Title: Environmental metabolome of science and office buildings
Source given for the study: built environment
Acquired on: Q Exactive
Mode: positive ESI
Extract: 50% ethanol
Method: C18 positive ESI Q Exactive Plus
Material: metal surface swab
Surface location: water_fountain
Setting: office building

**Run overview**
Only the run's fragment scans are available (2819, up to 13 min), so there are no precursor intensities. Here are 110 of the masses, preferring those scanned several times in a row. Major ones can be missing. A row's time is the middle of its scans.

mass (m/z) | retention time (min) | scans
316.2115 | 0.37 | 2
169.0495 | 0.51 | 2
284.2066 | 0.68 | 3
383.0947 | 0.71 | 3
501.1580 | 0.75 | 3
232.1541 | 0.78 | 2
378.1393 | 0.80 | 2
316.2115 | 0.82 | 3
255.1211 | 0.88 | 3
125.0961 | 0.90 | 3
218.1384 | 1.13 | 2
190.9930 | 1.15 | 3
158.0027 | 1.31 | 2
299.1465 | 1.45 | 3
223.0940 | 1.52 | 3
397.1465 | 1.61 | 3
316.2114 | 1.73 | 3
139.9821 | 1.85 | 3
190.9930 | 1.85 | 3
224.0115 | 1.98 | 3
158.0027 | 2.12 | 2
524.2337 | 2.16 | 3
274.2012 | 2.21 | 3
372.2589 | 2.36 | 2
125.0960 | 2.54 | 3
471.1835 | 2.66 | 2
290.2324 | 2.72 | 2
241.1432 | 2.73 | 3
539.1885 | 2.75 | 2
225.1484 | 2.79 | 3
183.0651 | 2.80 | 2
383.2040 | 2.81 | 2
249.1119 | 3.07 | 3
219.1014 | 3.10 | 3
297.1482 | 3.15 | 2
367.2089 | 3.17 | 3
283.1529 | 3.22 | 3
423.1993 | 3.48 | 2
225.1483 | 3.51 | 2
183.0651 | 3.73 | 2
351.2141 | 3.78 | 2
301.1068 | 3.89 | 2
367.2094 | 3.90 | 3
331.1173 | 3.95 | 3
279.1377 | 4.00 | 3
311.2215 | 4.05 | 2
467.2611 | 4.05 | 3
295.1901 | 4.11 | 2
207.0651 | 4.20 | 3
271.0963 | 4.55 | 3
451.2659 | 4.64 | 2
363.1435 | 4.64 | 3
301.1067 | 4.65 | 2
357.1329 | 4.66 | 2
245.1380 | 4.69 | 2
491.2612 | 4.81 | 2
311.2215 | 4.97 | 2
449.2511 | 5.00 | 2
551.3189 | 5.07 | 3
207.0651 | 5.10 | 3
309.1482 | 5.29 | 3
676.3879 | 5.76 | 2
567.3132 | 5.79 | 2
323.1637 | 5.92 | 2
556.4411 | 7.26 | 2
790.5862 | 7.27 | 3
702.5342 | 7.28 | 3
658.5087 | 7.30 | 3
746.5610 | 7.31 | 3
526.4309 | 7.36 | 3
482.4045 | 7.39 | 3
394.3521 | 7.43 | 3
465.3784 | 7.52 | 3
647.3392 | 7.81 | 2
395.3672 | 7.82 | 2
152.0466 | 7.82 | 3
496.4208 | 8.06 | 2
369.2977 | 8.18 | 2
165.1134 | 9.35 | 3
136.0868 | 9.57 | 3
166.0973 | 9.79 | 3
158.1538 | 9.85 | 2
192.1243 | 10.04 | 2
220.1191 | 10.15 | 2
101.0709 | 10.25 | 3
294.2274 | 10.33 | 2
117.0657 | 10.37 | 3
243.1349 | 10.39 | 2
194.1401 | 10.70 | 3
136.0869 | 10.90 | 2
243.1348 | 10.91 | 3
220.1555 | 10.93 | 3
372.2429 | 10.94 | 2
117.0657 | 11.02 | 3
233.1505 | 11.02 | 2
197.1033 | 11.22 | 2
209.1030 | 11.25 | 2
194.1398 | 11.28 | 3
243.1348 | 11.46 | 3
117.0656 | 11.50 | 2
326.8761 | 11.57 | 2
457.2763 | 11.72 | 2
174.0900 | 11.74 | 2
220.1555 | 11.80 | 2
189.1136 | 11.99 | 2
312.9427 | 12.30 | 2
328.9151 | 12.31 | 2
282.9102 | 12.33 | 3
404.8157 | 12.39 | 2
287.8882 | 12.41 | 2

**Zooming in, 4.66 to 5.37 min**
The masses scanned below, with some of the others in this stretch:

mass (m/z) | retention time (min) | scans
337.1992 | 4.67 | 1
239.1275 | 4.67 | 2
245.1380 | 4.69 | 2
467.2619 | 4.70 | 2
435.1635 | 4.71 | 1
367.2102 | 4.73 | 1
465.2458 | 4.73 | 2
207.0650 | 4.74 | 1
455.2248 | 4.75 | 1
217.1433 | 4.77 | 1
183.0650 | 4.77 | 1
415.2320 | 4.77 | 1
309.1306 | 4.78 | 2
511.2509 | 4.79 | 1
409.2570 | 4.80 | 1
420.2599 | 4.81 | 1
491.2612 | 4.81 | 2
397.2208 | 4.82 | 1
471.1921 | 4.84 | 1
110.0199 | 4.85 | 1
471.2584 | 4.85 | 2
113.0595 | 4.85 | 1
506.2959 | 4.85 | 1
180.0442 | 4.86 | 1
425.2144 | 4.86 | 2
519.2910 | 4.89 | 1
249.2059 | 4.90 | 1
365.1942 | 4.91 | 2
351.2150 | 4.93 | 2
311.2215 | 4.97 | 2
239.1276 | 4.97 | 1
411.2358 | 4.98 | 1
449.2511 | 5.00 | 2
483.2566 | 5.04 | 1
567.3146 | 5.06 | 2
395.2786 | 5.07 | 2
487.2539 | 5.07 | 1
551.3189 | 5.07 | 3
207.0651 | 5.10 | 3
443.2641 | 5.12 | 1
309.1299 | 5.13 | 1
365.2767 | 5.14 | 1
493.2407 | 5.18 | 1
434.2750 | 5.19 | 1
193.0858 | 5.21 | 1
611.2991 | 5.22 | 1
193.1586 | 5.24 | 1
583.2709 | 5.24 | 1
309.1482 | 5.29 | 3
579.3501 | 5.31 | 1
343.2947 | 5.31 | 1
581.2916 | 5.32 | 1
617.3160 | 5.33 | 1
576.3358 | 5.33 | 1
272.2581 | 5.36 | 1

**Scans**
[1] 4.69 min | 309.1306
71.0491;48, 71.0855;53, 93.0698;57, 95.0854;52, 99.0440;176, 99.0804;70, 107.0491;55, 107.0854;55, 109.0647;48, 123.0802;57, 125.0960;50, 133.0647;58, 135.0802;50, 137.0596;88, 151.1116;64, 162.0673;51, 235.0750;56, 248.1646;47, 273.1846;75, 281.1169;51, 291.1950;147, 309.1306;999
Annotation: [M+Na]+ of C14H22O6; best candidate, uncertain: C=C(C)C(=O)OCCOCCOCCOC(=O)C(=C)C. This ion alone may not settle the call.
Peak assignments:
71.0491 C4H7O+
71.0855 C5H11+
93.0698 C7H9+
95.0854 C7H11+
99.0440 C5H7O2+
99.0804 C6H11O+
107.0491 C7H7O+
107.0854 C8H11+
109.0647 C7H9O+
123.0802 C8H11O+
125.0960 C8H13O+
133.0647 C9H9O+
135.0802 C9H11O+
137.0596 C8H9O2+
151.1116 C10H15O+
162.0673 C10H10O2+•
309.1306 C14H22NaO6+ precursor

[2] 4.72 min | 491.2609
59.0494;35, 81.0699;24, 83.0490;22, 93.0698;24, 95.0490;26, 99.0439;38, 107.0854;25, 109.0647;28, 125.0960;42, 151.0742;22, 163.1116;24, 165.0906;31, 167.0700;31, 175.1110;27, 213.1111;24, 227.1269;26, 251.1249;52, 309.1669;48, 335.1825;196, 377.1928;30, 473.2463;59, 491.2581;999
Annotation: Small ions: 163.1116 C11H15O+, 125.0960 C8H13O+, 109.0647 C7H9O+, 107.0854 C8H11+, 99.0439 C5H7O2+, 95.0490 C6H7O+, 93.0698 C7H9+, 83.0490 C5H7O+, 81.0699 C6H9+, 59.0494 C3H7O+. No formula scored well. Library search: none.

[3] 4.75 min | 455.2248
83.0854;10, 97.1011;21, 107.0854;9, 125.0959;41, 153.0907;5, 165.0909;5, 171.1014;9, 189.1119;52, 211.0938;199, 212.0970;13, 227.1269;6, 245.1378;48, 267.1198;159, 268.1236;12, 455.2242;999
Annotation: Best ion formula, uncertain: C21H36NaO9+.
Peak assignments:
83.0854 C6H11+
97.1011 C7H13+
107.0854 C8H11+
125.0959 C8H13O+
171.1014 C9H15O3+
189.1119 C9H17O4+
211.0938 C9H16NaO4+
245.1378 C12H21O5+
267.1198 C12H20NaO5+
455.2242 C21H36NaO9+ precursor

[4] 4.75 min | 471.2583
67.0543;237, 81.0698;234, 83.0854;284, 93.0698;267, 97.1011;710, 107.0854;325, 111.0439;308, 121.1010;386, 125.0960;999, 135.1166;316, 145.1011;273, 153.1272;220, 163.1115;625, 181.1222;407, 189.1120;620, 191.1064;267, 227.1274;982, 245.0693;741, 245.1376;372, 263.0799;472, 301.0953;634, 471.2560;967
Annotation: Likely formula C24H38O9 ([M+H]+, ion C24H39O9+).
Peak assignments:
67.0543 C5H7+
81.0698 C6H9+
83.0854 C6H11+
93.0698 C7H9+
97.1011 C7H13+
107.0854 C8H11+
111.0439 C6H7O2+
121.1010 C9H13+
125.0960 C8H13O+
135.1166 C10H15+
145.1011 C11H13+
153.1272 C10H17O+
163.1115 C11H15O+
181.1222 C11H17O2+
189.1120 C9H17O4+
191.1064 C12H15O2+
227.1274 C12H19O4+
245.1376 C12H21O5+
471.2560 C24H39O9+ precursor

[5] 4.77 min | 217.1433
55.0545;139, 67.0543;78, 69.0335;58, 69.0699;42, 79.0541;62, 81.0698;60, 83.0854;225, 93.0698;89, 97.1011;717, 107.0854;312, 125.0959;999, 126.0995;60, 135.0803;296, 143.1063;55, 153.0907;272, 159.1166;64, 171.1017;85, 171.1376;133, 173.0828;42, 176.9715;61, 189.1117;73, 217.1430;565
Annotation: [M+H]+ of C11H20O4; best candidate, uncertain: azelaic acid monoethyl ester, CCOC(=O)CCCCCCCC(=O)O.
Chance of each structure for C11H20O4 [M+H]+:
azelaic acid monoethyl ester, CCOC(=O)CCCCCCCC(=O)O (0.54)
Undecanedioic acid, O=C(O)CCCCCCCCCC(=O)O (0.03)
other (0.43)
Peak assignments:
55.0545 C4H7+
67.0543 C5H7+
69.0335 C4H5O+
69.0699 C5H9+
79.0541 C6H7+
81.0698 C6H9+
83.0854 C6H11+
93.0698 C7H9+
97.1011 C7H13+
107.0854 C8H11+
125.0959 C8H13O+ loss of C3H8O3
135.0803 C9H11O+
143.1063 C8H15O2+ loss of C3H6O2
153.0907 C9H13O2+
171.1017 C9H15O3+ loss of C2H6O
171.1376 C10H19O2+ loss of CH2O2
189.1117 C9H17O4+ loss of C2H4
217.1430 C11H21O4+ precursor

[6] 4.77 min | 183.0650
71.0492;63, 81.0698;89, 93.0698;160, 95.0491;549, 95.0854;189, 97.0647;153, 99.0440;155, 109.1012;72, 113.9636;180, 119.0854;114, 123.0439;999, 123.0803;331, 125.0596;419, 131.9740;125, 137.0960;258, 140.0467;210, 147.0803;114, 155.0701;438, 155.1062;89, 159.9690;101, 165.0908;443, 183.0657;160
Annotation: Tentatively Syringaldehyde, COc1cc(C=O)cc(OC)c1O or a related isomer (C9H10O4, [M+H]+).
Chance of each structure for C9H10O4 [M+H]+:
Syringaldehyde, COc1cc(C=O)cc(OC)c1O (0.35)
methyl 5-formyl-4,5-dihydrooxepine-2-carboxylate, COC(=O)C1=CCC(C=O)C=CO1 (0.06)
COC(=O)C12C=CC(C=CC1)OO2 (0.03)
other (0.56)
Peak assignments:
71.0492 C4H7O+
81.0698 C6H9+
93.0698 C7H9+ loss of C2H2O4
95.0491 C6H7O+ loss of C3H4O3
95.0854 C7H11+ loss of C2O4
97.0647 C6H9O+ loss of C3H2O3
99.0440 C5H7O2+ loss of C4H4O2
123.0439 C7H7O2+ loss of C2H4O2
125.0596 C7H9O2+ loss of C2H2O2
140.0467 C7H8O3+•
155.0701 C8H11O3+ loss of CO
183.0657 C9H11O4+ precursor

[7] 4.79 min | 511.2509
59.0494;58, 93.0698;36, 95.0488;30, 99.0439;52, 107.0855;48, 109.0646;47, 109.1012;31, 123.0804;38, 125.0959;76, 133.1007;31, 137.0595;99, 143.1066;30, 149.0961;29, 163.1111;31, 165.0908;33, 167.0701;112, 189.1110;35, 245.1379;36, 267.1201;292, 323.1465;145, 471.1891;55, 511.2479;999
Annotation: Best ion formula, uncertain: C24H40NaO10+.
Peak assignments:
59.0494 C3H7O+
93.0698 C7H9+
95.0488 C6H7O+
99.0439 C5H7O2+
107.0855 C8H11+
109.0646 C7H9O+
109.1012 C8H13+
123.0804 C8H11O+
125.0959 C8H13O+
133.1007 C10H13+
137.0595 C8H9O2+
143.1066 C8H15O2+
149.0961 C10H13O+
163.1111 C11H15O+
165.0908 C10H13O2+
167.0701 C9H11O3+
189.1110 C9H17O4+
245.1379 C12H21O5+
267.1201 C12H20NaO5+
323.1465 C15H24NaO6+
511.2479 C24H40NaO10+ precursor

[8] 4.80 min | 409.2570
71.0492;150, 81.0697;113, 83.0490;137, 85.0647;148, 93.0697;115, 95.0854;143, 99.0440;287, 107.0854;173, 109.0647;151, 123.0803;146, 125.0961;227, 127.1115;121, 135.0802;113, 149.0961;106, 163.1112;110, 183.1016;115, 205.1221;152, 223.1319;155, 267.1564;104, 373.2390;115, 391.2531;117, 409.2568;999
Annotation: Small ions: 163.1112 C11H15O+, 149.0961 C10H13O+, 135.0802 C9H11O+, 127.1115 C8H15O+, 125.0961 C8H13O+, 123.0803 C8H11O+, 109.0647 C7H9O+, 107.0854 C8H11+, 99.0440 C5H7O2+, 95.0854 C7H11+, 93.0697 C7H9+, 85.0647 C5H9O+, 83.0490 C5H7O+, 81.0697 C6H9+, 71.0492 C4H7O+. Formula candidates: C23H37O6+ 0.31. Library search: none.

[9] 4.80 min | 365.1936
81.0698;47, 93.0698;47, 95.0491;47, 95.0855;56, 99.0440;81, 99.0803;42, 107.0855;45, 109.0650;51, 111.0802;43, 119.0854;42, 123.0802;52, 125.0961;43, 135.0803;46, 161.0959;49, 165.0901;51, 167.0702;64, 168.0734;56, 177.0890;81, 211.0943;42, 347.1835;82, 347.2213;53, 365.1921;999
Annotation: Best ion formula, uncertain: C18H30NaO6+. This scan alone may not settle the call.
Peak assignments:
81.0698 C6H9+
93.0698 C7H9+
95.0491 C6H7O+
95.0855 C7H11+
99.0440 C5H7O2+
99.0803 C6H11O+
107.0855 C8H11+
109.0650 C7H9O+
111.0802 C7H11O+
119.0854 C9H11+
123.0802 C8H11O+
125.0961 C8H13O+
135.0803 C9H11O+
161.0959 C11H13O+
165.0901 C10H13O2+
167.0702 C9H11O3+
177.0890 C9H14NaO2+
211.0943 C9H16NaO4+
347.1835 C18H28NaO5+ loss of H2O
365.1921 C18H30NaO6+ precursor

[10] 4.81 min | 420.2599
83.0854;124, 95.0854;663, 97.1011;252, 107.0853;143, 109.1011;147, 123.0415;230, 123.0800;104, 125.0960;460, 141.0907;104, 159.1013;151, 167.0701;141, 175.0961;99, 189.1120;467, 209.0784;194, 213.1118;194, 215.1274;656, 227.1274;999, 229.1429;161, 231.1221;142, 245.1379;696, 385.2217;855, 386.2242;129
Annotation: Best ion formula, uncertain: C20H38NO8+.
Peak assignments:
83.0854 C6H11+
95.0854 C7H11+
97.1011 C7H13+
107.0853 C8H11+
109.1011 C8H13+
123.0800 C8H11O+
125.0960 C8H13O+
141.0907 C8H13O2+
159.1013 C8H15O3+
167.0701 C9H11O3+
175.0961 C8H15O4+
189.1120 C9H17O4+
213.1118 C11H17O4+
215.1274 C11H19O4+
227.1274 C12H19O4+
229.1429 C12H21O4+
231.1221 C11H19O5+
245.1379 C12H21O5+
385.2217 C20H33O7+ loss of H2O + NH3

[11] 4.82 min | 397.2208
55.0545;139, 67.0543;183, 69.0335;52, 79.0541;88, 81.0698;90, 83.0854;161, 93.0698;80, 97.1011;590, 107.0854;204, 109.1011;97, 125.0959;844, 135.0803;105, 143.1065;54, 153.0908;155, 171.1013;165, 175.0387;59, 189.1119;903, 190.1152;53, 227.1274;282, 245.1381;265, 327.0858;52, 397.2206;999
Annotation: Best ion formula, uncertain: C21H33O7+. This ion alone may not settle the call.
Peak assignments:
55.0545 C4H7+
67.0543 C5H7+
69.0335 C4H5O+
79.0541 C6H7+
81.0698 C6H9+
83.0854 C6H11+
93.0698 C7H9+
97.1011 C7H13+
107.0854 C8H11+
109.1011 C8H13+
125.0959 C8H13O+
135.0803 C9H11O+
143.1065 C8H15O2+
153.0908 C9H13O2+
171.1013 C9H15O3+
175.0387 C10H7O3+
189.1119 C9H17O4+
227.1274 C12H19O4+
245.1381 C12H21O5+
397.2206 C21H33O7+ precursor

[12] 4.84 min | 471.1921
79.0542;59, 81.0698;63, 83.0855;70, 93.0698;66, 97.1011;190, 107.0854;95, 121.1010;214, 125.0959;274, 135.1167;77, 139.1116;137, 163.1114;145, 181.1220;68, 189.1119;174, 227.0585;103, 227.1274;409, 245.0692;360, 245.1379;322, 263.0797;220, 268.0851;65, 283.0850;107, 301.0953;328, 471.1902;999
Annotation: Small ions: 163.1114 C11H15O+, 139.1116 C9H15O+, 135.1167 C10H15+, 125.0959 C8H13O+, 121.1010 C9H13+, 107.0854 C8H11+, 97.1011 C7H13+, 93.0698 C7H9+, 83.0855 C6H11+, 81.0698 C6H9+, 79.0542 C6H7+. Formula candidates: C25H28FN2O6+ 0.26. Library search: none.

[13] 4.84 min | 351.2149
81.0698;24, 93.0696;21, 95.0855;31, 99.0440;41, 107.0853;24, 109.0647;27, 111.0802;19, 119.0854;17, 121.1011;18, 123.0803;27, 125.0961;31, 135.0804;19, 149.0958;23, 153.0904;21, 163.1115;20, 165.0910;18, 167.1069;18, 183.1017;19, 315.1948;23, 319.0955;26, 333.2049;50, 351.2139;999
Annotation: Neutral losses: H2O to 333.2049, 2 H2O to 315.1948. Formula candidates: C20H31O5+ 0.88. If C20H31O5+: peaks explained: 333.2049 C20H29O4+, 315.1948 C20H27O3+, 183.1017 C10H15O3+, 167.1069 C10H15O2+, 165.0910 C10H13O2+, 163.1115 C11H15O+, 153.0904 C9H13O2+, 149.0958 C10H13O+, 135.0804 C9H11O+, 125.0961 C8H13O+, 123.0803 C8H11O+, 121.1011 C9H13+, 119.0854 C9H11+, 111.0802 C7H11O+, 109.0647 C7H9O+, 107.0853 C8H11+, 99.0440 C5H7O2+, 95.0855 C7H11+, 93.0696 C7H9+, 81.0698 C6H9+. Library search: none.

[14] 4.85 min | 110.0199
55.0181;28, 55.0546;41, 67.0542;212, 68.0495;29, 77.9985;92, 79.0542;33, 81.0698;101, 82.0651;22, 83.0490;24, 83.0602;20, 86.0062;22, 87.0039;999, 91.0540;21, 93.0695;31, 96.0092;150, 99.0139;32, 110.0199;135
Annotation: No formula scored well. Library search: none.

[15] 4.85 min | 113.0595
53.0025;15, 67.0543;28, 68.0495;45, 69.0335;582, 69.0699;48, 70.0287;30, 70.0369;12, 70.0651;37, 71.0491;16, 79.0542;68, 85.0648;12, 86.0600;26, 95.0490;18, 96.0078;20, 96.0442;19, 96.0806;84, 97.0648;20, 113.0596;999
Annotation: [M+H-H2O]+ of C6H10O3; best candidate, uncertain: (Hydroxyethyl)methacrylate, C=C(C)C(=O)OCCO.
Chance of each structure for C6H10O3 [M+H-H2O]+:
(Hydroxyethyl)methacrylate, C=C(C)C(=O)OCCO (0.67)
other (0.33)
Peak assignments:
67.0543 C5H7+ loss of CH2O2
69.0335 C4H5O+ loss of C2H4O
69.0699 C5H9+ loss of CO2
113.0596 C6H9O2+ precursor

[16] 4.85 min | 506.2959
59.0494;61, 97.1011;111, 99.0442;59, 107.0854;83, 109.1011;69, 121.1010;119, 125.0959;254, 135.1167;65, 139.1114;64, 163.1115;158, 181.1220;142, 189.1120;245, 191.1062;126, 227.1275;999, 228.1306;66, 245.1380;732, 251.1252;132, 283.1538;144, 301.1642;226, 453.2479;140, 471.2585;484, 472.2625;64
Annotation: Best ion formula, uncertain: C24H44NO10+.
Peak assignments:
59.0494 C3H7O+
97.1011 C7H13+
99.0442 C5H7O2+
107.0854 C8H11+
109.1011 C8H13+
121.1010 C9H13+
125.0959 C8H13O+
135.1167 C10H15+
139.1114 C9H15O+
163.1115 C11H15O+
181.1220 C11H17O2+
189.1120 C9H17O4+
191.1062 C12H15O2+
227.1275 C12H19O4+
245.1380 C12H21O5+
283.1538 C15H23O5+
301.1642 C15H25O6+
453.2479 C24H37O8+ loss of 2 H2O + NH3
471.2585 C24H39O9+ loss of H2O + NH3

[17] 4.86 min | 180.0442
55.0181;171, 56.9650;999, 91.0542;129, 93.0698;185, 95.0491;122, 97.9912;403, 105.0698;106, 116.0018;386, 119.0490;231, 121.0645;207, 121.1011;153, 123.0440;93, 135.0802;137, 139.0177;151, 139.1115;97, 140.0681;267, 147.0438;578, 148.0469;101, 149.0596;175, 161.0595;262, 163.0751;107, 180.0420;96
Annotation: Small ions: 105.0698 C8H9+, 55.0181 C3H3O+. No formula scored well. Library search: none.

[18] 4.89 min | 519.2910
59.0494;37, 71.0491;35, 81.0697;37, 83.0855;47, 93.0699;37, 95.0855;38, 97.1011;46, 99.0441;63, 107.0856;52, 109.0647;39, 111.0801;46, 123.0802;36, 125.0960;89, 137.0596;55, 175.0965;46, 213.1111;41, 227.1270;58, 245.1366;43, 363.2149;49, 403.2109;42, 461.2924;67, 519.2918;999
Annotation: Likely formula C27H44O8 ([M+Na]+, ion C27H44NaO8+).
Chance of each structure for C27H44O8 [M+Na]+:
CC(C)(O)CCC(O)C(C)(O)C1CCC2(O)C3=CC(=O)C4(O)CC(O)C(O)CC4(C)C3CCC12C (0.10)
other (0.90)
Peak assignments:
59.0494 C3H7O+
71.0491 C4H7O+
81.0697 C6H9+
83.0855 C6H11+
93.0699 C7H9+
95.0855 C7H11+
97.1011 C7H13+
99.0441 C5H7O2+
107.0856 C8H11+
109.0647 C7H9O+
111.0801 C7H11O+
123.0802 C8H11O+
125.0960 C8H13O+
137.0596 C8H9O2+
175.0965 C8H15O4+
213.1111 C11H17O4+
227.1270 C12H19O4+
245.1366 C10H22NaO5+
519.2918 C27H44NaO8+ precursor

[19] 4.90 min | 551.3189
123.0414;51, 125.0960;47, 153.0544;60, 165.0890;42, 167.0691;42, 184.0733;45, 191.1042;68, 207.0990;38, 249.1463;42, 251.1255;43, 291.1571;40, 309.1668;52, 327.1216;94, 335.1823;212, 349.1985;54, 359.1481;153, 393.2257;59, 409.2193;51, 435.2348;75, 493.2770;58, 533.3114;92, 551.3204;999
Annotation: Small ions: 153.0544 C8H9O3+, 125.0960 C8H13O+. No formula scored well. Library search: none.

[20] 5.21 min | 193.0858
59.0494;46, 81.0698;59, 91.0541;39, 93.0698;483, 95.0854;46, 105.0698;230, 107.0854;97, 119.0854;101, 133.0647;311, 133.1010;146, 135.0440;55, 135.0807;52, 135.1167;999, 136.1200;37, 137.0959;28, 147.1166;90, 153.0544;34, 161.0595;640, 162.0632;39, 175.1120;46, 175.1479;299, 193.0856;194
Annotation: Ion formula C11H13O3+; adduct and structure open.
Peak assignments:
59.0494 C3H7O+
81.0698 C6H9+
93.0698 C7H9+
95.0854 C7H11+ loss of C4H2O3
105.0698 C8H9+ loss of C3H4O3
107.0854 C8H11+ loss of C3H2O3
119.0854 C9H11+ loss of C2H2O3
133.0647 C9H9O+ loss of C2H4O2
135.0440 C8H7O2+ loss of C3H6O
135.0807 C9H11O+ loss of C2H2O2
161.0595 C10H9O2+ loss of CH4O
193.0856 C11H13O3+ precursor

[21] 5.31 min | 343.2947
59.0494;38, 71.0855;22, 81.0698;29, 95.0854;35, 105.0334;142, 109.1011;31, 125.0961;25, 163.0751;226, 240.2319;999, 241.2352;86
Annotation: [M]+ of C19H39N2O3. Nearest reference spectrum Lauramidopropyl betaine, C(CC[N+](C)(C)CC(=O)O)NC(=O)CCCCCCCCCCC; the fit is partial, so an isomer is as likely. Chain, branch and double-bond positions are not determined. Belongs to Organic acids and derivatives > Carboxylic acids and derivatives.
Peak assignments:
71.0855 C5H11+
95.0854 C7H11+
109.1011 C8H13+
240.2319 C15H30NO+

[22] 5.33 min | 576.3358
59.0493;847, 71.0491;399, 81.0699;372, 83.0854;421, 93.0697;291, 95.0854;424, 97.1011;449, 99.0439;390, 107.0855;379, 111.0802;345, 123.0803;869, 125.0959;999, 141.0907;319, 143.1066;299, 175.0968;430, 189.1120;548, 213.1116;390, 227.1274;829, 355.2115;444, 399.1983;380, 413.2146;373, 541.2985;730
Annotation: Best ion formula, uncertain: C28H50NO11+.
Peak assignments:
59.0493 C3H7O+
71.0491 C4H7O+
81.0699 C6H9+
83.0854 C6H11+
93.0697 C7H9+
95.0854 C7H11+
97.1011 C7H13+
99.0439 C5H7O2+
107.0855 C8H11+
111.0802 C7H11O+
123.0803 C8H11O+
125.0959 C8H13O+
141.0907 C8H13O2+
143.1066 C8H15O2+
175.0968 C8H15O4+
189.1120 C9H17O4+
213.1116 C11H17O4+
227.1274 C12H19O4+
355.2115 C19H31O6+
541.2985 C28H45O10+ loss of H2O + NH3

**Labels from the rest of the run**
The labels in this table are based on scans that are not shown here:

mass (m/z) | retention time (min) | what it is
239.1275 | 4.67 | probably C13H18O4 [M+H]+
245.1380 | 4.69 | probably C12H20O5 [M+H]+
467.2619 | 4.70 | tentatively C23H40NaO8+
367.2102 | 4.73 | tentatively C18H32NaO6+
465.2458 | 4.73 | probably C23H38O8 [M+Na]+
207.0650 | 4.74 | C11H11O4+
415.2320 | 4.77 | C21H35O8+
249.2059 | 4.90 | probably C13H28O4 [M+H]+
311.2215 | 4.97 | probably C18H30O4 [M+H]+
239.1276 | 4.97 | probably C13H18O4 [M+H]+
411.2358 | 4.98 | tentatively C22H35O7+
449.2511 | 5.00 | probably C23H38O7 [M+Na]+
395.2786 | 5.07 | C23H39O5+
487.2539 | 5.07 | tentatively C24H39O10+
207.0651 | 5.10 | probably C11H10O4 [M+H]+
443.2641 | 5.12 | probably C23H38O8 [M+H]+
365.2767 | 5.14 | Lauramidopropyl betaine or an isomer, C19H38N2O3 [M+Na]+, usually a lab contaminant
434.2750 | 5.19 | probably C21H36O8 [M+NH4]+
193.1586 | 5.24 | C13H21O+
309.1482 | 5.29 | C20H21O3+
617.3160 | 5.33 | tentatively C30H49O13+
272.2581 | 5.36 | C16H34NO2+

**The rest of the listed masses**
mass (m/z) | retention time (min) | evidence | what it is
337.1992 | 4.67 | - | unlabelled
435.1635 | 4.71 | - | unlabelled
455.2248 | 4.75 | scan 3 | tentatively C21H36NaO9+
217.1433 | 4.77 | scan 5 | tentatively azelaic acid monoethyl ester, C11H20O4 [M+H]+
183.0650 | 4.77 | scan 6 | tentatively Syringaldehyde or an isomer, C9H10O4 [M+H]+
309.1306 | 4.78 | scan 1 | tentatively C=C(C)C(=O)OCCOCCOCCOC(=O)C(=C)C, C14H22O6 [M+Na]+, usually a lab contaminant
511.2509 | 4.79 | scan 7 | tentatively C24H40NaO10+
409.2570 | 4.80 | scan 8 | unlabelled
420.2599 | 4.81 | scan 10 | tentatively C20H38NO8+
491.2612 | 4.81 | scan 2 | unlabelled
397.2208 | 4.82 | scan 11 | tentatively C21H33O7+
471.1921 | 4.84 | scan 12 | unlabelled
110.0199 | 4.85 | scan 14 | unlabelled
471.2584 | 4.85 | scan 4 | probably C24H38O9 [M+H]+
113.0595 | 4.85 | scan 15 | tentatively (Hydroxyethyl)methacrylate, C6H10O3 [M+H-H2O]+, usually a lab contaminant
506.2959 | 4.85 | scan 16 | tentatively C24H44NO10+
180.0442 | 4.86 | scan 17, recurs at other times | unlabelled (perhaps background, or a peak's tail)
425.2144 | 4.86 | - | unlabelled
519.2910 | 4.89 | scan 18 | probably C27H44O8 [M+Na]+
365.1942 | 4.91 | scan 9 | tentatively C18H30NaO6+
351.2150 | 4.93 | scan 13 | unlabelled
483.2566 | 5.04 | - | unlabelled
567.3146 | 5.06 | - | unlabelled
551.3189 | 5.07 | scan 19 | unlabelled
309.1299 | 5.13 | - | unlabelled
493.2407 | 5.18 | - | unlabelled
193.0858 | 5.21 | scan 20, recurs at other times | C11H13O3+ (perhaps background, or a peak's tail)
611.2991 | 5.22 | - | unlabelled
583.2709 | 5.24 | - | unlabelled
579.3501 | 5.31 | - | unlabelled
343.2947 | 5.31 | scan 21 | tentatively Lauramidopropyl betaine or an isomer, C19H39N2O3 [M]+, usually a lab contaminant
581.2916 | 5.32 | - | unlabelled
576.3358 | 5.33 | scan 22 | tentatively C28H50NO11+